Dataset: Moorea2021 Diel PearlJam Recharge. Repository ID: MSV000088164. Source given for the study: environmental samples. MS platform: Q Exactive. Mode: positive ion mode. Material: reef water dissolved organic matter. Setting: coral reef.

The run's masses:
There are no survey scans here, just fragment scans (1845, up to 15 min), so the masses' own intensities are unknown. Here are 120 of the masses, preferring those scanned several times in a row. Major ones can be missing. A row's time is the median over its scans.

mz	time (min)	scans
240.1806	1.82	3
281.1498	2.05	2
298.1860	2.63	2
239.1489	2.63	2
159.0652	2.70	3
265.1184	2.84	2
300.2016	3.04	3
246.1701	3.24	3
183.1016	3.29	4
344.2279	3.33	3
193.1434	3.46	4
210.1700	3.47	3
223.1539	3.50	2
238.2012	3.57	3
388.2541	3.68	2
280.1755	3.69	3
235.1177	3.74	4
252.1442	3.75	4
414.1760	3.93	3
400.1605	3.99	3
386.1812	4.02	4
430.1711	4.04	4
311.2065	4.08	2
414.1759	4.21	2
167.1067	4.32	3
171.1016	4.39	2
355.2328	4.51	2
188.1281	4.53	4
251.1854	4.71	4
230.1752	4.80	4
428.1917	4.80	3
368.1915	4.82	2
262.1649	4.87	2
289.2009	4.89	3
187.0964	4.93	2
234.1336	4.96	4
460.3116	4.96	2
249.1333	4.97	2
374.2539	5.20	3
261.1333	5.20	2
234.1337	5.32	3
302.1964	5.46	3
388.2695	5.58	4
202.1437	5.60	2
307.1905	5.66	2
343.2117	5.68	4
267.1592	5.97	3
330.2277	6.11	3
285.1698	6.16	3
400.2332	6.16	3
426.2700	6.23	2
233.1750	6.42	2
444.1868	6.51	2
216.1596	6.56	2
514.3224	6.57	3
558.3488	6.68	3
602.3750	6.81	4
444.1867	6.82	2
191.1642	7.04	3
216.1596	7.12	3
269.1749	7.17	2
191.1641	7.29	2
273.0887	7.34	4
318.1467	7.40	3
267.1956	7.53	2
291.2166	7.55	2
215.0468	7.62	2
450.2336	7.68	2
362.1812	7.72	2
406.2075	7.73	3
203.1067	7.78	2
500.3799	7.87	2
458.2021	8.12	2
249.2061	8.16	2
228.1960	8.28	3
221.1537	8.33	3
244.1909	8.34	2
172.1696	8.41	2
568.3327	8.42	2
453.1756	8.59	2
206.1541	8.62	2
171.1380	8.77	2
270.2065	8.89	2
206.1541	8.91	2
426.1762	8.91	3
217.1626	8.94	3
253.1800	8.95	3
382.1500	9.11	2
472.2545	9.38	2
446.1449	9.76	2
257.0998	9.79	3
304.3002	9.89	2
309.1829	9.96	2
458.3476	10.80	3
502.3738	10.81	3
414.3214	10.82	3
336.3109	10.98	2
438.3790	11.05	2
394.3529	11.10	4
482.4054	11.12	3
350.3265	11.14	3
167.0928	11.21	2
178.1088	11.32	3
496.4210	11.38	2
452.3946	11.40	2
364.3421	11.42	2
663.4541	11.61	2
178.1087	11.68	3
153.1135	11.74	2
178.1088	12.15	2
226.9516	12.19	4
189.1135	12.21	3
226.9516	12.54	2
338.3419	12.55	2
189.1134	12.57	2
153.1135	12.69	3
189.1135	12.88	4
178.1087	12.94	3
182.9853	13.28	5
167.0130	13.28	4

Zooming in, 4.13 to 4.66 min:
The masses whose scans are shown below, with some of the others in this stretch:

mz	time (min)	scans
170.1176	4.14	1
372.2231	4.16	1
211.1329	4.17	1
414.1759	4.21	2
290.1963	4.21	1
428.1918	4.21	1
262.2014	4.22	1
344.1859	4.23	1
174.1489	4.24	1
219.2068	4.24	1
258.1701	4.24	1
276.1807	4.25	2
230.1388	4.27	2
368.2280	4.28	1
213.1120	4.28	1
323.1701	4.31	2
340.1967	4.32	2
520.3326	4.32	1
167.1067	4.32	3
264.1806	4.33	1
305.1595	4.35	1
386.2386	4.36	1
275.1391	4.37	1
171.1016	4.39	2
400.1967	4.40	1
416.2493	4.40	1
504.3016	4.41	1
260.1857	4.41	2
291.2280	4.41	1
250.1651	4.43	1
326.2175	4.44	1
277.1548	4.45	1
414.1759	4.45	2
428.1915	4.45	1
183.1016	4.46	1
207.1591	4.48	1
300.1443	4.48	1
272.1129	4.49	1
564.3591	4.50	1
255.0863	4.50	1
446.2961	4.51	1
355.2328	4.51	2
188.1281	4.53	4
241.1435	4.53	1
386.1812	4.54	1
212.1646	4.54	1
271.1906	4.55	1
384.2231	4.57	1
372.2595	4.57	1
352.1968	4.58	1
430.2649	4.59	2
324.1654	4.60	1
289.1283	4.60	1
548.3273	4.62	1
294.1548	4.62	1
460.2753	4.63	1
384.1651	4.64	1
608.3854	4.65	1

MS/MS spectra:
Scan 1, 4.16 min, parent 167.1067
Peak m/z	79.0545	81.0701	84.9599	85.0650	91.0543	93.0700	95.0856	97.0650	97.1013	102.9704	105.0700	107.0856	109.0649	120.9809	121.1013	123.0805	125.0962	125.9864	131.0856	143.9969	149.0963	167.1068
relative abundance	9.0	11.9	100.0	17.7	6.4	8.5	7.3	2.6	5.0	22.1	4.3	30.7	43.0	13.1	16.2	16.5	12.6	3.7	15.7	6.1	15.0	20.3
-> Likely formula C10H14O2 ([M+H]+, ion C10H15O2+). Confidence 0.85.
Peak assignments:
- 167.1068: precursor
- 149.0963: C10H13O+ (H2O lost)
- 131.0856: C10H11+ (2 H2O lost)
- 125.0962: C8H13O+ (C2H2O lost)
- 123.0805: C8H11O+ (C2H4O lost)
- 121.1013: C9H13+ (CH2O2 lost)
- 109.0649: C7H9O+ (C3H6O lost)
- 107.0856: C8H11+ (C2H4O2 lost)
- 105.0700: C8H9+ (C2H6O2 lost)
- 97.1013: C7H13+ (C3H2O2 lost)
- 95.0856: C7H11+ (C3H4O2 lost)
- 93.0700: C7H9+ (C3H6O2 lost)
- 91.0543: C7H7+ (C3H8O2 lost)
- 85.0650: C5H9O+ (C5H6O lost)
- 81.0701: C6H9+ (C4H6O2 lost)
- 79.0545: C6H7+ (C4H8O2 lost)

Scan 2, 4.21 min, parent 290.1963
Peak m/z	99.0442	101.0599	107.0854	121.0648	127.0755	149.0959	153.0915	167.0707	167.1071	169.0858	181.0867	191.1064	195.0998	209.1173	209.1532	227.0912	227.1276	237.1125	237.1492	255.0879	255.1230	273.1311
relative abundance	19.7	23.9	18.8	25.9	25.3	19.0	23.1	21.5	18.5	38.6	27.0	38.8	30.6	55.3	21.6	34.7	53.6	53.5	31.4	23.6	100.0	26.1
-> Best ion formula, uncertain: C14H28NO5+. This scan alone may not settle the call. Confidence 0.83.
Peak assignments:
- 237.1492: C14H21O3+ (2 H2O + NH3 lost)
- 227.1276: C12H19O4+
- 209.1532: C13H21O2+
- 209.1173: C12H17O3+
- 191.1064: C12H15O2+
- 153.0915: C9H13O2+
- 149.0959: C10H13O+
- 127.0755: C7H11O2+
- 121.0648: C8H9O+
- 107.0854: C8H11+
- 101.0599: C5H9O2+
- 99.0442: C5H7O2+

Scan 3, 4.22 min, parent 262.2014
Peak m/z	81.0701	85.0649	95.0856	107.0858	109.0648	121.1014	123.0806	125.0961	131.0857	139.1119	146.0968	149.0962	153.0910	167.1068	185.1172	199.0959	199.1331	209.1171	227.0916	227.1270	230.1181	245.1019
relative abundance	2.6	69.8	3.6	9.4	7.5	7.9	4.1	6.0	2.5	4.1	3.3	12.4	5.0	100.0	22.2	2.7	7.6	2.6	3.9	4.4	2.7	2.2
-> Likely formula C13H24O4 ([M+NH4]+, ion C13H28NO4+). Confidence 0.80.
Peak assignments:
- 199.1331: C11H19O3+
- 185.1172: C10H17O3+
- 167.1068: C10H15O2+
- 149.0962: C10H13O+
- 139.1119: C9H15O+
- 125.0961: C8H13O+
- 123.0806: C8H11O+
- 121.1014: C9H13+
- 109.0648: C7H9O+
- 107.0858: C8H11+
- 85.0649: C5H9O+

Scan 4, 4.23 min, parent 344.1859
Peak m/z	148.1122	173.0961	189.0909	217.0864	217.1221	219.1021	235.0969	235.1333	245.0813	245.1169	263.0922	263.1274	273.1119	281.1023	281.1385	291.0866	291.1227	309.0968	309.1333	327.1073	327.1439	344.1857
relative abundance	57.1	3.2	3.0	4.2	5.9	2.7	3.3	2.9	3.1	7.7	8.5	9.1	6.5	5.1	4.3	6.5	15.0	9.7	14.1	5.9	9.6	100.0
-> Best ion formula, uncertain: C20H26NO4+. Confidence 0.85.
Peak assignments:
- 344.1857: precursor
- 273.1119: C16H17O4+ (C4H9N lost)
- 263.1274: C15H19O4+ (C5H7N lost)
- 245.1169: C15H17O3+ (C5H9NO lost)
- 245.0813: C14H13O4+ (C6H13N lost)
- 235.1333: C14H19O3+
- 235.0969: C13H15O4+
- 219.1021: C13H15O3+
- 217.1221: C14H17O2+
- 217.0864: C13H13O3+
- 189.0909: C12H13O2+
- 173.0961: C12H13O+
- 148.1122: C10H14N+

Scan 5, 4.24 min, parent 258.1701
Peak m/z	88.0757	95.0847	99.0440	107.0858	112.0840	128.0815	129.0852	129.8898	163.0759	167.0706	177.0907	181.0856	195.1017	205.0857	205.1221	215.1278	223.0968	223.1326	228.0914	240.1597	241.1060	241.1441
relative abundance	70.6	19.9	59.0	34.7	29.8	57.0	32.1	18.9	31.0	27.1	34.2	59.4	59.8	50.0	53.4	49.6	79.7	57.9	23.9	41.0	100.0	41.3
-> Best ion formula, uncertain: C13H24NO4+. Confidence 0.71.
Peak assignments:
- 241.1441: C13H21O4+ (NH3 lost)
- 240.1597: C13H22NO3+ (H2O lost)
- 223.1326: C13H19O3+ (H2O + NH3 lost)
- 215.1278: C11H19O4+ (C2H5N lost)
- 205.1221: C13H17O2+ (2 H2O + NH3 lost)
- 195.1017: C11H15O3+
- 181.0856: C10H13O3+
- 177.0907: C11H13O2+
- 163.0759: C10H11O2+
- 107.0858: C8H11+
- 99.0440: C5H7O2+
- 95.0847: C7H11+
- 88.0757: C4H10NO+

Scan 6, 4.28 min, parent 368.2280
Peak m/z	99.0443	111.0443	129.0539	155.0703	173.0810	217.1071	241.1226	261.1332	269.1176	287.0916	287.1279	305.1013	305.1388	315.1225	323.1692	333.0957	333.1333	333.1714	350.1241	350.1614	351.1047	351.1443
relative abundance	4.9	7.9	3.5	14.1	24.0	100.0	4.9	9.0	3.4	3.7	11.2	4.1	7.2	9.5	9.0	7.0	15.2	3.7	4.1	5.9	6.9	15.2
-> The ion is C16H34NO8+. Much of the strong signal is not assigned to this ion.

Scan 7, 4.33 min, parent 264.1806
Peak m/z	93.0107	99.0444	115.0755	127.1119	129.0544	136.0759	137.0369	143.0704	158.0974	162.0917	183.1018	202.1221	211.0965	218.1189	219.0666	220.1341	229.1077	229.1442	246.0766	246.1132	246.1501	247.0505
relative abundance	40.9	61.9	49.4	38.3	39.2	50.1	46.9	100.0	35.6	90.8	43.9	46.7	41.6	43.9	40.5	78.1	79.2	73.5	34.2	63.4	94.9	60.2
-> The ion is C12H26NO5+. This scan alone may not settle the call.

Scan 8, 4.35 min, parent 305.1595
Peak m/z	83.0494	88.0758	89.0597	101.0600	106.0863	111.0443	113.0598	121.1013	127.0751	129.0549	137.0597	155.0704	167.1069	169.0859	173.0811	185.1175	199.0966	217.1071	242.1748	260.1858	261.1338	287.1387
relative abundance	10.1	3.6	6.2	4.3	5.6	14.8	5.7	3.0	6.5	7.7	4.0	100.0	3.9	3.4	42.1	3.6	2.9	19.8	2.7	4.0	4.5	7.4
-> Likely formula C14H24O7 ([M+H]+, ion C14H25O7+). Confidence 0.84.
Ranked candidates:
- 1,4,7,10,13-pentaoxacyclononadecane-14,19-dione, O=C1CCCCC(=O)OCCOCCOCCOCCO1 as [M+H]+: 20%
- bis[2-(2-hydroxyethoxy)ethyl] hexanedioate, O=C(CCCCC(=O)OCCOCCO)OCCOCCO as [M+H-H2O]+: 8%
- not listed: 72%
Peak assignments:
- 261.1338: C12H21O6+ (C2H4O lost)
- 217.1071: C10H17O5+ (C4H8O2 lost)
- 173.0811: C8H13O4+
- 155.0704: C8H11O3+
- 129.0549: C6H9O3+
- 127.0751: C7H11O2+
- 113.0598: C6H9O2+
- 111.0443: C6H7O2+
- 101.0600: C5H9O2+
- 89.0597: C4H9O2+
- 83.0494: C5H7O+

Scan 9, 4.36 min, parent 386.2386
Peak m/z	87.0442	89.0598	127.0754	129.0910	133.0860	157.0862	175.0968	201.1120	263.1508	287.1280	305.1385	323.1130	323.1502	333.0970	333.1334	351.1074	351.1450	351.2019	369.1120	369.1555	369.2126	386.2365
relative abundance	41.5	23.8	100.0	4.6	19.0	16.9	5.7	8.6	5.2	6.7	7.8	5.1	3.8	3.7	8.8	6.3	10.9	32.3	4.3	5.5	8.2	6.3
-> Likely formula C16H32O9 ([M+NH4]+, ion C16H36NO9+). Confidence 0.91.
Peak assignments:
- 386.2365: precursor
- 369.2126: C16H33O9+ (NH3 lost)
- 351.2019: C16H31O8+ (H2O + NH3 lost)
- 201.1120: C10H17O4+
- 175.0968: C8H15O4+
- 157.0862: C8H13O3+
- 133.0860: C6H13O3+
- 129.0910: C7H13O2+
- 127.0754: C7H11O2+
- 89.0598: C4H9O2+
- 87.0442: C4H7O2+

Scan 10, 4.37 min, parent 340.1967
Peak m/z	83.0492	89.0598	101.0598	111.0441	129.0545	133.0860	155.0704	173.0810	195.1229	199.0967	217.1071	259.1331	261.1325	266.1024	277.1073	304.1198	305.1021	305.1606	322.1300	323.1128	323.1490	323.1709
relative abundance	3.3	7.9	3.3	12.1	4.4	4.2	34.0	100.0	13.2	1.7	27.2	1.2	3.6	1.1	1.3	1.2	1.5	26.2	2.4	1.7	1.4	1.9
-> [M+NH4]+ of C14H26O8; a weak lead is O=C(O)CCCCC(=O)OCCOCCOCCOCCO or something close to it. Confidence 0.52.
Ranked candidates for C14H26O8 [M+NH4]+:
- O=C(O)CCCCC(=O)OCCOCCOCCOCCO: 27%
- bis[2-(2-hydroxyethoxy)ethyl] hexanedioate, O=C(CCCCC(=O)OCCOCCO)OCCOCCO: 6%
- not listed: 67%
Peak assignments:
- 305.1606: C14H25O7+ (H2O + NH3 lost)
- 195.1229: C8H19O5+
- 173.0810: C8H13O4+
- 155.0704: C8H11O3+
- 133.0860: C6H13O3+
- 129.0545: C6H9O3+
- 111.0441: C6H7O2+
- 89.0598: C4H9O2+

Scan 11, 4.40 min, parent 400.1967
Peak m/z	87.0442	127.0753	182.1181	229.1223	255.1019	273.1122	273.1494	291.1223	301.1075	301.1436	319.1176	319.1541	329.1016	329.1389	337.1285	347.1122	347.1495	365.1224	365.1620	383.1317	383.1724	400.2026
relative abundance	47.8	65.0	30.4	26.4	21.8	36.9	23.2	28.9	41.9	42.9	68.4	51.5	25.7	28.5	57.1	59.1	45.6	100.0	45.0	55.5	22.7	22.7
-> The ion is C19H30NO8+. Confidence 1.00.
Peak assignments:
- 347.1495: C19H23O6+ (2 H2O + NH3 lost)
- 337.1285: C17H21O7+
- 329.1389: C19H21O5+
- 319.1541: C18H23O5+
- 319.1176: C17H19O6+
- 301.1436: C18H21O4+
- 301.1075: C17H17O5+
- 291.1223: C16H19O5+
- 273.1494: C17H21O3+
- 273.1122: C16H17O4+
- 255.1019: C16H15O3+
- 182.1181: C10H16NO2+
- 127.0753: C7H11O2+
- 87.0442: C4H7O2+

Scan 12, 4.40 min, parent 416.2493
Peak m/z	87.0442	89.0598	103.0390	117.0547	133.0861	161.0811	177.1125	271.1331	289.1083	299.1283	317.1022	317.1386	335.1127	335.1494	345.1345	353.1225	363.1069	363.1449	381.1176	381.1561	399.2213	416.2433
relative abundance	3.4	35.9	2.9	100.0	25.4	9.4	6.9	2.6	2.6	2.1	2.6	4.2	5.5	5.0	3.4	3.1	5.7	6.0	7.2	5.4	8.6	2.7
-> [M+NH4]+ of C17H34O10; a weak lead is COC(=O)COCCOCCOCCOCCOCCOCCOCCO or something close to it. Confidence 0.52. Likely class: Carboxylic acids and derivatives.
Ranked candidates for C17H34O10 [M+NH4]+:
- COC(=O)COCCOCCOCCOCCOCCOCCOCCO: 38%
- not listed: 62%
Peak assignments:
- 177.1125: C8H17O4+
- 161.0811: C7H13O4+
- 133.0861: C6H13O3+
- 117.0547: C5H9O3+
- 89.0598: C4H9O2+

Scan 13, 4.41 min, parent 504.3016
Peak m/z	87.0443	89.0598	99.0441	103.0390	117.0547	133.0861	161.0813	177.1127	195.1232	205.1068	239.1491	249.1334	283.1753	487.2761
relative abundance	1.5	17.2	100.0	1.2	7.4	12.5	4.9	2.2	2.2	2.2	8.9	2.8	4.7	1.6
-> Likely formula C21H42O12 ([M+NH4]+, ion C21H46NO12+). Confidence 0.94. Likely class: Carboxylic acids and derivatives.
Ranked candidates for C21H42O12 [M+NH4]+:
- O=C(O)CCOCCOCCOCCOCCOCCOCCOCCOCCOCCO: 26%
- O=C(CCOCCOCCOCCOCCOCCOCCOCCOCCO)OCCO (in silico): 7%
- not listed: 67%
Peak assignments:
- 283.1753: C12H27O7+
- 239.1491: C10H23O6+
- 161.0813: C7H13O4+
- 133.0861: C6H13O3+
- 117.0547: C5H9O3+
- 99.0441: C5H7O2+
- 89.0598: C4H9O2+

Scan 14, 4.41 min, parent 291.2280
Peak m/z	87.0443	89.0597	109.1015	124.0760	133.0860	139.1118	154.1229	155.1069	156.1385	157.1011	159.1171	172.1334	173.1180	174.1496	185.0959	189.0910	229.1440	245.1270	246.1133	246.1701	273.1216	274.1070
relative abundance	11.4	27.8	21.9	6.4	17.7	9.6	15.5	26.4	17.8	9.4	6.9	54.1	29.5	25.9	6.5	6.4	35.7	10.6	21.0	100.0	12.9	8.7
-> Likely formula C14H27NO4 ([M+NH4]+, ion C14H31N2O4+). Confidence 0.73.
Peak assignments:
- 246.1701: C12H24NO4+ (C2H7N lost)
- 174.1496: C9H20NO2+
- 173.1180: C9H17O3+
- 172.1334: C9H18NO2+
- 159.1171: C12H15+
- 157.1011: C12H13+
- 156.1385: C9H18NO+
- 155.1069: C9H15O2+
- 154.1229: C9H16NO+
- 139.1118: C9H15O+
- 124.0760: C7H10NO+
- 109.1015: C8H13+
- 87.0443: C4H7O2+

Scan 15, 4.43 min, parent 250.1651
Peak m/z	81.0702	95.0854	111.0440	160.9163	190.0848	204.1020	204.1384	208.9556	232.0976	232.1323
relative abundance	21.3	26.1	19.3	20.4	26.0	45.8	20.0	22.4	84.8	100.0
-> Best ion formula, uncertain: C11H24NO5+. Another ion of the same compound would help confirm this.

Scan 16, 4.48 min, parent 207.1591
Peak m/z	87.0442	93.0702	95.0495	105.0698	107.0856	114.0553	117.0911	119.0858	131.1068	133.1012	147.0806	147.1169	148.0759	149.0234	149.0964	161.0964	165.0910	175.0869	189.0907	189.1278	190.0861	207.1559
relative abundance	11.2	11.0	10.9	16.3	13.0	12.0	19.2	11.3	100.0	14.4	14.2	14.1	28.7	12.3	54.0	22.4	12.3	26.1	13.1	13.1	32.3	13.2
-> Likely formula C10H22O4 ([M+H]+, ion C10H23O4+).

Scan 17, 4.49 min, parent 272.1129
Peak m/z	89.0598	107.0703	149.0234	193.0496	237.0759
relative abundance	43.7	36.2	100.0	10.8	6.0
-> Tentatively 2-[2-(2-hydroxyethoxy)ethoxycarbonyl]benzoic acid, O=C(O)c1ccccc1C(=O)OCCOCCO (C12H14O6, [M+NH4]+). Confidence 0.65.
Ranked candidates for C12H14O6 [M+NH4]+:
- 2-[2-(2-hydroxyethoxy)ethoxycarbonyl]benzoic acid, O=C(O)c1ccccc1C(=O)OCCOCCO: 65%
- not listed: 35%
Peak assignments:
- 237.0759: C12H13O5+ (H2O + NH3 lost)
- 193.0496: C10H9O4+
- 149.0234: C8H5O3+
- 107.0703: C4H11O3+
- 89.0598: C4H9O2+

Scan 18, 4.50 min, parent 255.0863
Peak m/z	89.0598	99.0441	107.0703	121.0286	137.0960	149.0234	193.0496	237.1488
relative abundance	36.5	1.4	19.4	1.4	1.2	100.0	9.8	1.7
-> Appears at about the same time as scan 17, and the two masses fit one molecule, C12H14O6, as [M+NH4]+ there and [M+H]+ here. Tentatively 2-[2-(2-hydroxyethoxy)ethoxycarbonyl]benzoic acid, O=C(O)c1ccccc1C(=O)OCCOCCO (C12H14O6, [M+H]+). Confidence 0.57. Likely class: Benzene and substituted derivatives.
Ranked candidates for C12H14O6 [M+H]+:
- 2-[2-(2-hydroxyethoxy)ethoxycarbonyl]benzoic acid, O=C(O)c1ccccc1C(=O)OCCOCCO: 57%
- bis(2-hydroxyethyl) benzene-1,2-dicarboxylate, O=C(OCCO)c1ccccc1C(=O)OCCO: 5%
- not listed: 38%
Peak assignments:
- 193.0496: C10H9O4+ (C2H6O2 lost)
- 149.0234: C8H5O3+
- 107.0703: C4H11O3+
- 89.0598: C4H9O2+

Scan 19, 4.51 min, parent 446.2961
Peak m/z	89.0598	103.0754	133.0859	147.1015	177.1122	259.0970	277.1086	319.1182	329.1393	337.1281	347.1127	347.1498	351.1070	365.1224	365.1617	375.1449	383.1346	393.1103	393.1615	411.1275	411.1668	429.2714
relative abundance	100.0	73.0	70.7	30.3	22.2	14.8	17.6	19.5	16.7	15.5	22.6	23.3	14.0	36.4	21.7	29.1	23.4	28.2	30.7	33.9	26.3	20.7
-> Likely formula C19H40O10 ([M+NH4]+, ion C19H44NO10+). Much of the strong signal is not assigned to this ion.

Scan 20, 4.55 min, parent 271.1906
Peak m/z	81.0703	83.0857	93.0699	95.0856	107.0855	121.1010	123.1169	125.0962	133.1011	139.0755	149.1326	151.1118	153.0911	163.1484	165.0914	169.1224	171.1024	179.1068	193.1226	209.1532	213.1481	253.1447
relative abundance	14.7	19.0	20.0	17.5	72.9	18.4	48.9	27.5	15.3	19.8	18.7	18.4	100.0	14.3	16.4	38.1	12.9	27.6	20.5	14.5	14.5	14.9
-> Likely formula C15H26O4 ([M+H]+, ion C15H27O4+). Confidence 0.70.
Peak assignments:
- 213.1481: C12H21O3+ (C3H6O lost)
- 209.1532: C13H21O2+ (C2H6O2 lost)
- 193.1226: C12H17O2+
- 171.1024: C9H15O3+
- 169.1224: C10H17O2+
- 163.1484: C12H19+
- 153.0911: C9H13O2+
- 151.1118: C10H15O+
- 149.1326: C11H17+
- 139.0755: C8H11O2+
- 133.1011: C10H13+
- 125.0962: C8H13O+
- 123.1169: C9H15+
- 121.1010: C9H13+
- 107.0855: C8H11+
- 95.0856: C7H11+
- 93.0699: C7H9+
- 83.0857: C6H11+
- 81.0703: C6H9+

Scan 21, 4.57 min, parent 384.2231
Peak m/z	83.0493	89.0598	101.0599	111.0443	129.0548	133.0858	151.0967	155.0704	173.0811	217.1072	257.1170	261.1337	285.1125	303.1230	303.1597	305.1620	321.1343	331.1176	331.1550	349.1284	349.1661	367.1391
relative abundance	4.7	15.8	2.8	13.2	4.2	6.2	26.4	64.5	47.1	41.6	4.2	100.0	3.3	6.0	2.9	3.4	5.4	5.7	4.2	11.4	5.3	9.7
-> Likely formula C16H30O9 ([M+NH4]+, ion C16H34NO9+). Confidence 1.00.
Peak assignments:
- 173.0811: C8H13O4+
- 155.0704: C8H11O3+
- 151.0967: C6H15O4+
- 133.0858: C6H13O3+
- 129.0548: C6H9O3+
- 111.0443: C6H7O2+
- 89.0598: C4H9O2+
- 83.0493: C5H7O+

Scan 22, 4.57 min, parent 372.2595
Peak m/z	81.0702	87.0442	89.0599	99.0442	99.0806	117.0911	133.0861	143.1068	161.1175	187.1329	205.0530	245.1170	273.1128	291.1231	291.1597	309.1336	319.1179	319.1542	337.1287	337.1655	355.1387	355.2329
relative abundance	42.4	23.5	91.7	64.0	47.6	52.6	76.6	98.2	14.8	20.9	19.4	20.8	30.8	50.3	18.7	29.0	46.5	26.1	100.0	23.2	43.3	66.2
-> Likely formula C16H34O8 ([M+NH4]+, ion C16H38NO8+). Confidence 0.96.
Peak assignments:
- 355.2329: C16H35O8+ (NH3 lost)
- 187.1329: C10H19O3+
- 161.1175: C8H17O3+
- 143.1068: C8H15O2+
- 133.0861: C6H13O3+
- 117.0911: C6H13O2+
- 99.0806: C6H11O+
- 99.0442: C5H7O2+
- 89.0599: C4H9O2+
- 87.0442: C4H7O2+
- 81.0702: C6H9+

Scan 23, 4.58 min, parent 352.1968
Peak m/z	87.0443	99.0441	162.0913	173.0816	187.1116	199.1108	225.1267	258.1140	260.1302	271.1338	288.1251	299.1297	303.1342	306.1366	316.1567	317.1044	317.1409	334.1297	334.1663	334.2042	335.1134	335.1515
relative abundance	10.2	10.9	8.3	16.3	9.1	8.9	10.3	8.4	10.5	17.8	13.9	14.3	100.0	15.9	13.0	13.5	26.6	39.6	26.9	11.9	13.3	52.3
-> Fragments with one fitting formula: 99.0441 C5H7O2+, 87.0443 C4H7O2+. Formula: undetermined. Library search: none.

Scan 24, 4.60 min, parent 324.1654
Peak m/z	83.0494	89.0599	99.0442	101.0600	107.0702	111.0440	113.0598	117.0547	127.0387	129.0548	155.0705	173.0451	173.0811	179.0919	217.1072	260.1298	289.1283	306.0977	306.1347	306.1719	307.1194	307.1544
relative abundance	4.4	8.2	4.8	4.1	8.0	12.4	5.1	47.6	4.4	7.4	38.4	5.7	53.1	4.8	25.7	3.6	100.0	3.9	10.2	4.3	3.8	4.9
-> [M+NH4]+ of C13H22O8; a weak lead is 6-[2-[2-(2-carboxyethoxy)ethoxy]ethoxy]-6-oxohexanoic acid, O=C(O)CCCCC(=O)OCCOCCOCCC(=O)O or something close to it. Confidence 0.50.
Peak assignments:
- 289.1283: C13H21O7+ (H2O + NH3 lost)
- 217.1072: C10H17O5+
- 179.0919: C7H15O5+
- 173.0811: C8H13O4+
- 173.0451: C7H9O5+
- 155.0705: C8H11O3+
- 129.0548: C6H9O3+
- 127.0387: C6H7O3+
- 117.0547: C5H9O3+
- 113.0598: C6H9O2+
- 111.0440: C6H7O2+
- 107.0702: C4H11O3+
- 101.0600: C5H9O2+
- 99.0442: C5H7O2+
- 89.0599: C4H9O2+
- 83.0494: C5H7O+

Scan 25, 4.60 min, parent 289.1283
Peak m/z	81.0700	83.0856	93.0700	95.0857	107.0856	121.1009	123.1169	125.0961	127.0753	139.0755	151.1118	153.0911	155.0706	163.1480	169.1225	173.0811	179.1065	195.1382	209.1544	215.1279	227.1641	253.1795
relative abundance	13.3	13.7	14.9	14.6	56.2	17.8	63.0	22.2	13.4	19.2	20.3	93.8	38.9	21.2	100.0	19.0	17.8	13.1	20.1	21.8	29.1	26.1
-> Mass differences fit C2H2O3 to 215.1279, C6H10O5 to 127.0753. Ranked ion formulas (unconfirmed): C13H21O7+, score 0.85. Top candidate: [M+H]+ of C13H20O7. If C13H21O7+: fragment formulas: 215.1279 C11H19O4+, 179.1065 C11H15O2+, 173.0811 C8H13O4+, 169.1225 C10H17O2+, 155.0706 C8H11O3+, 153.0911 C9H13O2+, 151.1118 C10H15O+, 139.0755 C8H11O2+, 127.0753 C7H11O2+, 125.0961 C8H13O+, 123.1169 C9H15+, 121.1009 C9H13+, 107.0856 C8H11+, 95.0857 C7H11+, 93.0700 C7H9+, 83.0856 C6H11+, 81.0700 C6H9+. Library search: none.

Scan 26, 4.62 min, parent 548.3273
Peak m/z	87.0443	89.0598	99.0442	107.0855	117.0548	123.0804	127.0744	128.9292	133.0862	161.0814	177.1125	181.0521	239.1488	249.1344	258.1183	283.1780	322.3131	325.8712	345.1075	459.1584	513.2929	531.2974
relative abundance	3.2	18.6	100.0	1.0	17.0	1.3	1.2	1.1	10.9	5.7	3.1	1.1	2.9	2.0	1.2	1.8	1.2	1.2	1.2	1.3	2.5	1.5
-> Likely formula C23H46O13 ([M+NH4]+, ion C23H50NO13+). Confidence 0.96.
Ranked candidates for C23H46O13 [M+NH4]+:
- O=C(O)CCOCCOCCOCCOCCOCCOCCOCCOCCOCCOCCO: 13%
- O=C(CCOCCOCCOCCOCCOCCOCCOCCOCCOCCO)OCCO (in silico): 8%
- not listed: 79%
Peak assignments:
- 161.0814: C7H13O4+
- 133.0862: C6H13O3+
- 117.0548: C5H9O3+
- 99.0442: C5H7O2+
- 89.0598: C4H9O2+

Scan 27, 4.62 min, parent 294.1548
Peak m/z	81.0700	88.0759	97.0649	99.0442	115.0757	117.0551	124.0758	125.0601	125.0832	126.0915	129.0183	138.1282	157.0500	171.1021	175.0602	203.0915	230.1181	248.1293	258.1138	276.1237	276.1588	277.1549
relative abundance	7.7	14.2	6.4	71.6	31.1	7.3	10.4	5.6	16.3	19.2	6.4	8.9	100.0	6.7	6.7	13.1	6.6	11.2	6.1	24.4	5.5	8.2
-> Likely formula C12H20O7 ([M+NH4]+, ion C12H24NO7+). Confidence 0.78.
Peak assignments:
- 203.0915: C9H15O5+ (C3H9NO2 lost)
- 175.0602: C7H11O5+
- 171.1021: C9H15O3+
- 157.0500: C7H9O4+
- 129.0183: C5H5O4+
- 125.0601: C7H9O2+
- 117.0551: C5H9O3+
- 115.0757: C6H11O2+
- 99.0442: C5H7O2+
- 97.0649: C6H9O+
- 81.0700: C6H9+

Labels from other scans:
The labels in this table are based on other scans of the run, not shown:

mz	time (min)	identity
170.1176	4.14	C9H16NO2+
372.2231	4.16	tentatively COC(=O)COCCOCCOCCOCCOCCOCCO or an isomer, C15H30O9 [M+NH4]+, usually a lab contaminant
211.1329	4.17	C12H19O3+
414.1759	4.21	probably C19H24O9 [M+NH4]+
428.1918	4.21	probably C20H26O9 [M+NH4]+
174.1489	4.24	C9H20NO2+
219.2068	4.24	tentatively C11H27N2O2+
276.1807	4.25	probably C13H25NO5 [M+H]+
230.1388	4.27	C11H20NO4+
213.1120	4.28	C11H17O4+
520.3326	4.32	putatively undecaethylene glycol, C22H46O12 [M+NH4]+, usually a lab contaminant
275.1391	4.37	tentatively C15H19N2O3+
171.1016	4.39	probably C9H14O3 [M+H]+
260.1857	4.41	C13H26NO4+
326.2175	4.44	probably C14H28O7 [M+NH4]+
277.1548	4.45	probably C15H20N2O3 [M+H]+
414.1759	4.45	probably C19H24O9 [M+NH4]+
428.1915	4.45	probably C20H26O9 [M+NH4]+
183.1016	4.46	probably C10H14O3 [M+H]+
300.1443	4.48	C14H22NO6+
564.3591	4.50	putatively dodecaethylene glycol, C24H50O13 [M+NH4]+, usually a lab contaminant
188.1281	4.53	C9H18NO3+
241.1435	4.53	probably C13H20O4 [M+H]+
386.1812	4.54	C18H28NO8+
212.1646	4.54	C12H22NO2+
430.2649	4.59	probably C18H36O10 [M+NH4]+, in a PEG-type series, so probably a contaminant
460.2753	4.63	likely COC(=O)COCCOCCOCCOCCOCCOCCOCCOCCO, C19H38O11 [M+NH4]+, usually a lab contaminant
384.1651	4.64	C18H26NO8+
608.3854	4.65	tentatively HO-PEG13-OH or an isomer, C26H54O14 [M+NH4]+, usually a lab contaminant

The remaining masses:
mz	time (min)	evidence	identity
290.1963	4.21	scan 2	tentatively C14H28NO5+
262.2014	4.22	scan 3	probably C13H24O4 [M+NH4]+
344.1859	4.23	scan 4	tentatively C20H26NO4+
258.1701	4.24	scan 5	tentatively C13H24NO4+
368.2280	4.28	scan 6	probably C16H34NO8+ (the spectrum may be mixed)
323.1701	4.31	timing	probably [M+H]+ of the molecule that gives 340.1967 (tentatively O=C(O)CCCCC(=O)OCCOCCOCCOCCO or an isomer), usually a lab contaminant
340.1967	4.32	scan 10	tentatively O=C(O)CCCCC(=O)OCCOCCOCCOCCO or an isomer, C14H26O8 [M+NH4]+, usually a lab contaminant
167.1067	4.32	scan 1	probably C10H14O2 [M+H]+
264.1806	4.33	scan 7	probably C12H26NO5+
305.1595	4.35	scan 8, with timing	probably [M+H-H2O]+ of the molecule that gives 340.1967 (tentatively O=C(O)CCCCC(=O)OCCOCCOCCOCCO or an isomer), usually a lab contaminant
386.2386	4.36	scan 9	probably C16H32O9 [M+NH4]+, in a PEG-type series, so probably a contaminant
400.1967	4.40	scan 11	C19H30NO8+
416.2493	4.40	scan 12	tentatively COC(=O)COCCOCCOCCOCCOCCOCCOCCO or an isomer, C17H34O10 [M+NH4]+, usually a lab contaminant
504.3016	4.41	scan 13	probably C21H42O12 [M+NH4]+, in a PEG-type series, so probably a contaminant
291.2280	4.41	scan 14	probably C14H27NO4 [M+NH4]+
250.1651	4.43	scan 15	tentatively C11H24NO5+
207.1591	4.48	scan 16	probably C10H22O4 [M+H]+
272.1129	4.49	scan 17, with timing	probably [M+NH4]+ of the molecule that gives 255.0863 (C12H14O6), usually a lab contaminant
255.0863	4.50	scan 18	tentatively 2-[2-(2-hydroxyethoxy)ethoxycarbonyl]benzoic acid, C12H14O6 [M+H]+, usually a lab contaminant
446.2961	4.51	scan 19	probably C19H40O10 [M+NH4]+ (the spectrum may be mixed)
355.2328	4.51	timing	probably [M+H]+ of the molecule that gives 372.2595 (C16H34O8), in a PEG-type series, so probably a contaminant
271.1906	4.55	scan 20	probably C15H26O4 [M+H]+
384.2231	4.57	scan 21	probably C16H30O9 [M+NH4]+, in a PEG-type series, so probably a contaminant
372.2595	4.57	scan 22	probably C16H34O8 [M+NH4]+, in a PEG-type series, so probably a contaminant
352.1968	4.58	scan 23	unlabelled
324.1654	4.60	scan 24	tentatively 6-[2-[2-(2-carboxyethoxy)ethoxy]ethoxy]-6-oxohexanoic acid or an isomer, C13H22O8 [M+NH4]+
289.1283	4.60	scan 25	unlabelled
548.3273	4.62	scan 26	probably C23H46O13 [M+NH4]+, in a PEG-type series, so probably a contaminant
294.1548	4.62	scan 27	probably C12H20O7 [M+NH4]+

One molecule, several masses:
- At 4.32 min, 3 masses probably come from one molecule, tentatively O=C(O)CCCCC(=O)OCCOCCOCCOCCO or an isomer (C14H26O8), usually a lab contaminant: 340.1967 [M+NH4]+, 323.1701 [M+H]+ and 305.1595 [M+H-H2O]+.
- At 4.50 min, 2 masses probably come from one molecule, tentatively 2-[2-(2-hydroxyethoxy)ethoxycarbonyl]benzoic acid (C12H14O6), usually a lab contaminant: 255.0863 [M+H]+ and 272.1129 [M+NH4]+.
- At 4.57 min, 2 masses probably come from one molecule, C16H34O8, in a PEG-type series, so probably a contaminant: 372.2595 [M+NH4]+ and 355.2328 [M+H]+.